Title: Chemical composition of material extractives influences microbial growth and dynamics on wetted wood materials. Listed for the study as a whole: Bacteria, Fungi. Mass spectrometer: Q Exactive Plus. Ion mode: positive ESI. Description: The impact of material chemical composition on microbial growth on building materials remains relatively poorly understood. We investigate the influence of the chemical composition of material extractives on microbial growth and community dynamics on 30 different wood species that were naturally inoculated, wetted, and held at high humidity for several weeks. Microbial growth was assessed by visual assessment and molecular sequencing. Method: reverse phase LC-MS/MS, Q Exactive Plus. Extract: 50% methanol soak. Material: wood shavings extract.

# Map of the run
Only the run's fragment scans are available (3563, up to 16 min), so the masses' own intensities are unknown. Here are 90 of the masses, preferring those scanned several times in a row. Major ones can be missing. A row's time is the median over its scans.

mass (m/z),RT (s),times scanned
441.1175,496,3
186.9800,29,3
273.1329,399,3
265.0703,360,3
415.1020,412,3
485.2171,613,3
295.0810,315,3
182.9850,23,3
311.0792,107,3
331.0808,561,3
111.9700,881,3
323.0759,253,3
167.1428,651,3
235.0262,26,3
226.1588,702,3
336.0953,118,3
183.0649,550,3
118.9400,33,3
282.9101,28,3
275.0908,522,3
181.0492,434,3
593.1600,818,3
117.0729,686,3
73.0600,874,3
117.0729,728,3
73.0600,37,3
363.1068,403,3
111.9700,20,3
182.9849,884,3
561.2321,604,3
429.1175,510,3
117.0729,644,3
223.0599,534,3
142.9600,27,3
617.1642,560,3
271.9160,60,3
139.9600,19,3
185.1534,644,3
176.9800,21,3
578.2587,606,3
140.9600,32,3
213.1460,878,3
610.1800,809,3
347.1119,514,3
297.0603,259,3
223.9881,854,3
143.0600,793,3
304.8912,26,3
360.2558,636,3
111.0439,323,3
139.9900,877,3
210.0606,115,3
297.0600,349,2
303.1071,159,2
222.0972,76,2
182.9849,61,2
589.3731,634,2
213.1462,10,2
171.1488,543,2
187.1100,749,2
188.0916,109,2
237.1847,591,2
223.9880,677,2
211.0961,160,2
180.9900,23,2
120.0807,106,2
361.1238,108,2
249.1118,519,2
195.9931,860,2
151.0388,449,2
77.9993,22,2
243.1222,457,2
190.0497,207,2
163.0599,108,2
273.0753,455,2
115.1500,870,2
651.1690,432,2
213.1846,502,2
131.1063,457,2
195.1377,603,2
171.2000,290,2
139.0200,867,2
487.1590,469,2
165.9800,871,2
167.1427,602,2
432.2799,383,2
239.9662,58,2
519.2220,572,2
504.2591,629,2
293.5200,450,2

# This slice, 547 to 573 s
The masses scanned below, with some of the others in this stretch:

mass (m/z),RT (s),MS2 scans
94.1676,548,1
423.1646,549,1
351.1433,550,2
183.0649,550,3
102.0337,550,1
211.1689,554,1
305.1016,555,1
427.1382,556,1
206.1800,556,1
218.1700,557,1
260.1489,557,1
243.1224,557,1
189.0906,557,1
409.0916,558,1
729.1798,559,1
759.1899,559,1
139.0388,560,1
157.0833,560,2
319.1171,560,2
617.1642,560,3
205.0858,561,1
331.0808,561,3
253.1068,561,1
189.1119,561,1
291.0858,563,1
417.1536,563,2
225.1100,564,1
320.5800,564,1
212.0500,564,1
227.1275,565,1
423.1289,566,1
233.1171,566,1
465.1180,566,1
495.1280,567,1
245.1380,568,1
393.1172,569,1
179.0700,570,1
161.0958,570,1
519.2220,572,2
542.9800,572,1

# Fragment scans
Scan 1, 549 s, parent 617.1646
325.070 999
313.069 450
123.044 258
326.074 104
The ion is C33H29O12+. (p = 0.95).
Fragment ions: 325.070 = C18H13O6+; 313.069 = C17H13O6+; 123.044 = C7H7O2+

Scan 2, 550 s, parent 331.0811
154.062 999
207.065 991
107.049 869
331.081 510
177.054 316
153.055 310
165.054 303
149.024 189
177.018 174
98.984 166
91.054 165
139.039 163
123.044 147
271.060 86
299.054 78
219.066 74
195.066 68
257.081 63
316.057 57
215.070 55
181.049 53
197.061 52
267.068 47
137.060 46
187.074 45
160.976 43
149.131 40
The ion is C17H15O7+. (p = 0.91).
Fragment ions: 331.081 = C17H15O7+ precursor; 299.054 = C16H11O6+ (CH4O lost); 271.060 = C15H11O5+ (C2H4O2 lost); 257.081 = C15H13O4+ (C2H2O3 lost); 219.066 = C12H11O4+; 215.070 = C13H11O3+; 207.065 = C11H11O4+; 195.066 = C10H11O4+; 181.049 = C9H9O4+; 177.054 = C10H9O3+; 177.018 = C9H5O4+; 165.054 = C9H9O3+; 154.062 = C8H10O3+•; 153.055 = C8H9O3+; 149.024 = C8H5O3+; 139.039 = C7H7O3+; 137.060 = C8H9O2+; 123.044 = C7H7O2+; 107.049 = C7H7O+; 91.054 = C7H7+

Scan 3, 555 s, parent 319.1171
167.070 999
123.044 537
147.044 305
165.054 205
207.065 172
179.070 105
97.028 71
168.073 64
Level 3: related to the [M+H]+ ion of 3`,4,4`,5,7-Pentahydroxyflavan, Oc1cc(O)c2c(c1)OC(c1ccc(O)c(O)c1)CC2O, with +C2H4 (+28.0313 Da). Likely C17H18O6, observed as [M+H]+. The formula is firmer than the structure.
Fragment ions: 207.065 = C11H11O4+; 179.070 = C10H11O3+; 167.070 = C9H11O3+; 165.054 = C9H9O3+; 147.044 = C9H7O2+; 123.044 = C7H7O2+; 97.028 = C5H5O2+

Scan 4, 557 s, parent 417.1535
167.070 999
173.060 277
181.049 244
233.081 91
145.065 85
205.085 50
The ion is C22H25O8+. (p = 0.99). Likely class: Furanoid lignans.
Fragment ions: 233.081 = C13H13O4+; 205.085 = C12H13O3+; 181.049 = C9H9O4+; 173.060 = C11H9O2+; 167.070 = C9H11O3+; 145.065 = C10H9O+
Ranked candidates for C22H26O9 [M+H-H2O]+: Ciwujiatone, COc1cc(C(=O)C2COC(c3cc(OC)c(O)c(OC)c3)C2CO)cc(OC)c1O: 34%; something else: 66%

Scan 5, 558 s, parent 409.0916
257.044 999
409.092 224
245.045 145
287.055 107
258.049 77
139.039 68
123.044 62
C22H17O8+; most likely C22H16O8 as [M+H]+. No structure assigned. (p = 0.99). Likely class: Flavonoids.
Fragment ions: 409.092 = C22H17O8+ precursor; 287.055 = C15H11O6+; 257.044 = C14H9O5+; 245.045 = C13H9O5+; 139.039 = C7H7O3+; 123.044 = C7H7O2+
Ranked candidates for C22H17O8 [M]+: Oc1cc(O)c2cc3c4c(c(O)cc3[o+]c2c1)CC(O)C(c1ccc(O)c(O)c1)O4: 14%; something else: 86%

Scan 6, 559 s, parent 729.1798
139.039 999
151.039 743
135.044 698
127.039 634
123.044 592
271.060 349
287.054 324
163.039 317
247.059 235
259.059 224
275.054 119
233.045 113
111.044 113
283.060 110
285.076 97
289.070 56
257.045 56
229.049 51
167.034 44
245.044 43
The ion is C38H33O15+. (p = 0.98). Likely class: Flavonoids.
Fragment ions: 289.070 = C15H13O6+; 287.054 = C15H11O6+; 285.076 = C16H13O5+; 283.060 = C16H11O5+; 275.054 = C14H11O6+; 271.060 = C15H11O5+; 259.059 = C14H11O5+; 257.045 = C14H9O5+; 247.059 = C13H11O5+; 245.044 = C13H9O5+; 233.045 = C12H9O5+; 229.049 = C13H9O4+; 167.034 = C8H7O4+; 163.039 = C9H7O3+; 151.039 = C8H7O3+; 139.039 = C7H7O3+; 135.044 = C8H7O2+; 127.039 = C6H7O3+; 123.044 = C7H7O2+; 111.044 = C6H7O2+

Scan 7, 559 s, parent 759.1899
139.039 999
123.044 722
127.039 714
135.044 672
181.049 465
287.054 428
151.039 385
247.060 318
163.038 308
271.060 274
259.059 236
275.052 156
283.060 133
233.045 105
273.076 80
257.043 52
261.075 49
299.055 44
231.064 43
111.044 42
The ion is C39H35O16+. (p = 0.99). Likely class: Flavonoids.
Fragment ions: 299.055 = C16H11O6+; 287.054 = C15H11O6+; 283.060 = C16H11O5+; 273.076 = C15H13O5+; 271.060 = C15H11O5+; 261.075 = C14H13O5+; 259.059 = C14H11O5+; 257.043 = C14H9O5+; 247.060 = C13H11O5+; 233.045 = C12H9O5+; 231.064 = C13H11O4+; 181.049 = C9H9O4+; 163.038 = C9H7O3+; 151.039 = C8H7O3+; 139.039 = C7H7O3+; 135.044 = C8H7O2+; 127.039 = C6H7O3+; 123.044 = C7H7O2+; 111.044 = C6H7O2+

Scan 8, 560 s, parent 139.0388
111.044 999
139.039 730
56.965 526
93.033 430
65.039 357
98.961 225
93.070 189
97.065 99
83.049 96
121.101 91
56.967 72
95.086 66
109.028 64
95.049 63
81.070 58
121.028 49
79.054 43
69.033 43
The ion is C7H7O3+. Possibly formed in the source. (p = 1.00).
Fragment ions: 139.039 = C7H7O3+ precursor; 121.028 = C7H5O2+ (H2O lost); 111.044 = C6H7O2+ (CO lost); 109.028 = C6H5O2+ (CH2O lost); 95.049 = C6H7O+ (CO2 lost); 93.033 = C6H5O+ (CH2O2 lost); 83.049 = C5H7O+ (C2O2 lost); 69.033 = C4H5O+ (C3H2O2 lost); 65.039 = C5H5+ (C2H2O3 lost)

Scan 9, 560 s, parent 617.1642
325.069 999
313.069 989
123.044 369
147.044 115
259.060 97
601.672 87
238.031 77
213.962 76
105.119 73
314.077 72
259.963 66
C33H29O12+; most likely C33H28O12 as [M+H]+. No structure assigned. (p = 0.89).
Fragment ions: 325.069 = C18H13O6+; 313.069 = C17H13O6+; 259.060 = C14H11O5+; 147.044 = C9H7O2+; 123.044 = C7H7O2+

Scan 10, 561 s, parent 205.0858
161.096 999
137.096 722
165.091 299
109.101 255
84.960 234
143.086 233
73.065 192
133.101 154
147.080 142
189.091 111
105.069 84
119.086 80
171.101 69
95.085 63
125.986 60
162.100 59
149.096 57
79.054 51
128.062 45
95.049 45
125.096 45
The ion is C12H13O3+. (p = 1.00).
Fragment ions: 161.096 = C11H13O+ (CO2 lost); 149.096 = C10H13O+ (C2O2 lost); 147.080 = C10H11O+ (C2H2O2 lost); 143.086 = C11H11+ (CH2O3 lost); 133.101 = C10H13+ (C2O3 lost); 119.086 = C9H11+ (C3H2O3 lost); 105.069 = C8H9+; 95.049 = C6H7O+; 79.054 = C6H7+; 73.065 = C4H9O+
Ranked candidates for C12H12O3 [M+H]+: 2,2-Dimethyl-2H-chromene-6-carboxylic acid, CC1(C)C=Cc2cc(C(=O)O)ccc2O1: 19%; something else: 81%

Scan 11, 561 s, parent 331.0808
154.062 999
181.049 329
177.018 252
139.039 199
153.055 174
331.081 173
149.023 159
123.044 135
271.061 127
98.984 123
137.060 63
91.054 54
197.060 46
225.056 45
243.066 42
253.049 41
Best ion formula, uncertain: C17H15O7+. (p = 0.88).
Fragment ions: 331.081 = C17H15O7+ precursor; 271.061 = C15H11O5+ (C2H4O2 lost); 253.049 = C15H9O4+ (C2H6O3 lost); 243.066 = C14H11O4+ (C3H4O3 lost); 197.060 = C13H9O2+; 181.049 = C9H9O4+; 177.018 = C9H5O4+; 154.062 = C8H10O3+•; 153.055 = C8H9O3+; 149.023 = C8H5O3+; 139.039 = C7H7O3+; 137.060 = C8H9O2+; 123.044 = C7H7O2+; 91.054 = C7H7+

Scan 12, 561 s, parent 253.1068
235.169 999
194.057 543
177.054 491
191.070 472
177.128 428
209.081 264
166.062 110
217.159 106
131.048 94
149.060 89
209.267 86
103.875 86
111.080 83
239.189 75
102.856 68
C13H17O5+; most likely C13H16O5 as [M+H]+. No structure assigned. This scan alone may not settle the call. (p = 0.75).
Fragment ions: 209.081 = C11H13O4+ (C2H4O lost); 194.057 = C10H10O4+•; 191.070 = C11H11O3+ (C2H6O2 lost); 177.054 = C10H9O3+ (C3H8O2 lost); 166.062 = C9H10O3+•; 149.060 = C9H9O2+; 131.048 = C9H7O+; 111.080 = C7H11O+
Ranked candidates for C13H16O5 [M+H]+: COc1cc(C=CC=O)cc(OC)c1OCCO (in silico): 10%; something else: 90%

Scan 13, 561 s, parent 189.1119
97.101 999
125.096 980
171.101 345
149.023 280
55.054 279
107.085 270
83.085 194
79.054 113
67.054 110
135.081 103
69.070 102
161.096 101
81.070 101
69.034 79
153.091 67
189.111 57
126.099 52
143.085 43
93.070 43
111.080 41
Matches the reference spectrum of Azelaic acid. Formula C9H16O4, ion [M+H]+, structure O=C(O)CCCCCCCC(=O)O. Lipid shorthand: FA 9:1;O2. Belongs to Lipids and lipid-like molecules > Fatty Acyls.
Fragment ions: 189.111 = C9H17O4+ precursor; 171.101 = C9H15O3+ (H2O lost); 153.091 = C9H13O2+ (2 H2O lost); 135.081 = C9H11O+ (3 H2O lost); 125.096 = C8H13O+ (CH2O2 + H2O lost); 111.080 = C7H11O+ (C2H6O3 lost); 107.085 = C8H11+; 97.101 = C7H13+ (C2H4O4 lost); 93.070 = C7H9+; 83.085 = C6H11+; 81.070 = C6H9+; 79.054 = C6H7+; 69.070 = C5H9+; 69.034 = C4H5O+; 67.054 = C5H7+; 55.054 = C4H7+

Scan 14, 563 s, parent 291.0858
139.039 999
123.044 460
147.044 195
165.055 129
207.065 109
Putatively epicatechin (C15H14O6, [M+H]+): Oc1cc(O)c2c(c1)OC(c1ccc(O)c(O)c1)C(O)C2 The isomer 3`,4,4`,5,7-Pentahydroxyflavan (Oc1cc(O)c2c(c1)OC(c1ccc(O)c(O)c1)CC2O) fits about as well. (Phenylpropanoids and polyketides > Flavonoids).
Fragment ions: 207.065 = C11H11O4+ (C4H4O2 lost); 165.055 = C9H9O3+; 147.044 = C9H7O2+; 139.039 = C7H7O3+; 123.044 = C7H7O2+

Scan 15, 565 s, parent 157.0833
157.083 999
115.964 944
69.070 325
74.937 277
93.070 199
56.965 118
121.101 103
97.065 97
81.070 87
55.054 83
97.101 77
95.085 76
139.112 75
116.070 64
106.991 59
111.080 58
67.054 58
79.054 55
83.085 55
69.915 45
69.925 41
Best ion formula, uncertain: C6H14NaO3+. This scan alone may not settle the call. Much of the strong signal is not assigned to this ion.

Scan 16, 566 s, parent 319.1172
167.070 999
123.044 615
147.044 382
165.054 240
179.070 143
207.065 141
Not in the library, but it fragments like 3`,4,4`,5,7-Pentahydroxyflavan (Oc1cc(O)c2c(c1)OC(c1ccc(O)c(O)c1)CC2O) offset by +28.0313 = +C2H4. That gives C17H18O6 ([M+H]+). Treat the relationship as a lead only.
Fragment ions: 207.065 = C11H11O4+; 179.070 = C10H11O3+; 167.070 = C9H11O3+; 165.054 = C9H9O3+; 147.044 = C9H7O2+; 123.044 = C7H7O2+

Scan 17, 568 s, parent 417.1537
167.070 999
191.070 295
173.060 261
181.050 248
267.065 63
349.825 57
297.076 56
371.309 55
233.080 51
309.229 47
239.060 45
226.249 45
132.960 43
Tentatively Ciwujiatone, COc1cc(C(=O)C2COC(c3cc(OC)c(O)c(OC)c3)C2CO)cc(OC)c1O (C22H26O9, [M+H-H2O]+). (p = 0.57). Likely class: Furanoid lignans.
Fragment ions: 297.076 = C17H13O5+; 267.065 = C16H11O4+; 233.080 = C13H13O4+; 191.070 = C11H11O3+; 181.050 = C9H9O4+; 173.060 = C11H9O2+; 167.070 = C9H11O3+
Ranked candidates for C22H26O9 [M+H-H2O]+: Ciwujiatone, COc1cc(C(=O)C2COC(c3cc(OC)c(O)c(OC)c3)C2CO)cc(OC)c1O: 57%; COc1cc(C2OCC3C2COC3(O)c2cc(OC)c(O)c(OC)c2)cc(OC)c1O (in silico): 3%; something else: 40%

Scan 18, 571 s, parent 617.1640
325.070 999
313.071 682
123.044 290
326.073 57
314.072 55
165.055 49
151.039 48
C33H29O12+; most likely C33H28O12 as [M+H]+. No structure assigned. (p = 0.90).
Fragment ions: 325.070 = C18H13O6+; 313.071 = C17H13O6+; 165.055 = C9H9O3+; 151.039 = C8H7O3+; 123.044 = C7H7O2+

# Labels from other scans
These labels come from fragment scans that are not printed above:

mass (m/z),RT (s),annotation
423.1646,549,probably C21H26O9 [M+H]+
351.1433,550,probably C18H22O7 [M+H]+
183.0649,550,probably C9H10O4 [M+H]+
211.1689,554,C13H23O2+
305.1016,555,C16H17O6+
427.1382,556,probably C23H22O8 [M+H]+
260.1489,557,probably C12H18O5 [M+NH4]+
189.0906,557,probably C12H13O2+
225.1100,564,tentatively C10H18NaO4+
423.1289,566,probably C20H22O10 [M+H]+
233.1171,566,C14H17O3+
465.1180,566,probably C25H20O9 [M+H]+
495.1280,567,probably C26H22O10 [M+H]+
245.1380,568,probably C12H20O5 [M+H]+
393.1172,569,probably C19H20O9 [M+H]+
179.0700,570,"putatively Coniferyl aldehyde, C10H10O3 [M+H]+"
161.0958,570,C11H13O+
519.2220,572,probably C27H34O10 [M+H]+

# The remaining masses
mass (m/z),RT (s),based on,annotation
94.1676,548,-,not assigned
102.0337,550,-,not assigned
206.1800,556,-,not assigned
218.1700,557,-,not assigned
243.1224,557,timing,probably [M+H]+ of the molecule that gives 260.1489 (C12H18O5)
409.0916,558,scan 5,probably C22H16O8 [M+H]+
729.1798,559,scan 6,C38H33O15+
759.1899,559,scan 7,C39H35O16+
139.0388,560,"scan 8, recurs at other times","C7H7O3+ (perhaps background, or a peak's tail)"
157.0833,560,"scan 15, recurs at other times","tentatively C6H14NaO3+ (the spectrum may be mixed) (perhaps background, or a peak's tail)"
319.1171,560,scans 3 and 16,probably C17H18O6 [M+H]+
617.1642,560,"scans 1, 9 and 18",probably C33H28O12 [M+H]+
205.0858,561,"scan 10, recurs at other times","C12H13O3+ (perhaps background, or a peak's tail)"
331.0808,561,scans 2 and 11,C17H15O7+
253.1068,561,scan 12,probably C13H16O5 [M+H]+
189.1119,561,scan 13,"putatively Azelaic acid, C9H16O4 [M+H]+"
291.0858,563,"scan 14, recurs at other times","putatively epicatechin or an isomer, C15H14O6 [M+H]+ (perhaps background, or a peak's tail)"
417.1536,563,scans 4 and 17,"tentatively Ciwujiatone, C22H26O9 [M+H-H2O]+"
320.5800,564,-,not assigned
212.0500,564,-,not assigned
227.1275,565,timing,probably [M+H-H2O]+ of the molecule that gives 245.1380 (C12H20O5)
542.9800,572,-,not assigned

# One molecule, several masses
- At 557 s, 2 masses probably come from one molecule, C12H18O5: 260.1489 [M+NH4]+ and 243.1224 [M+H]+.
- At 568 s, 2 masses probably come from one molecule, C12H20O5: 245.1380 [M+H]+ and 227.1275 [M+H-H2O]+.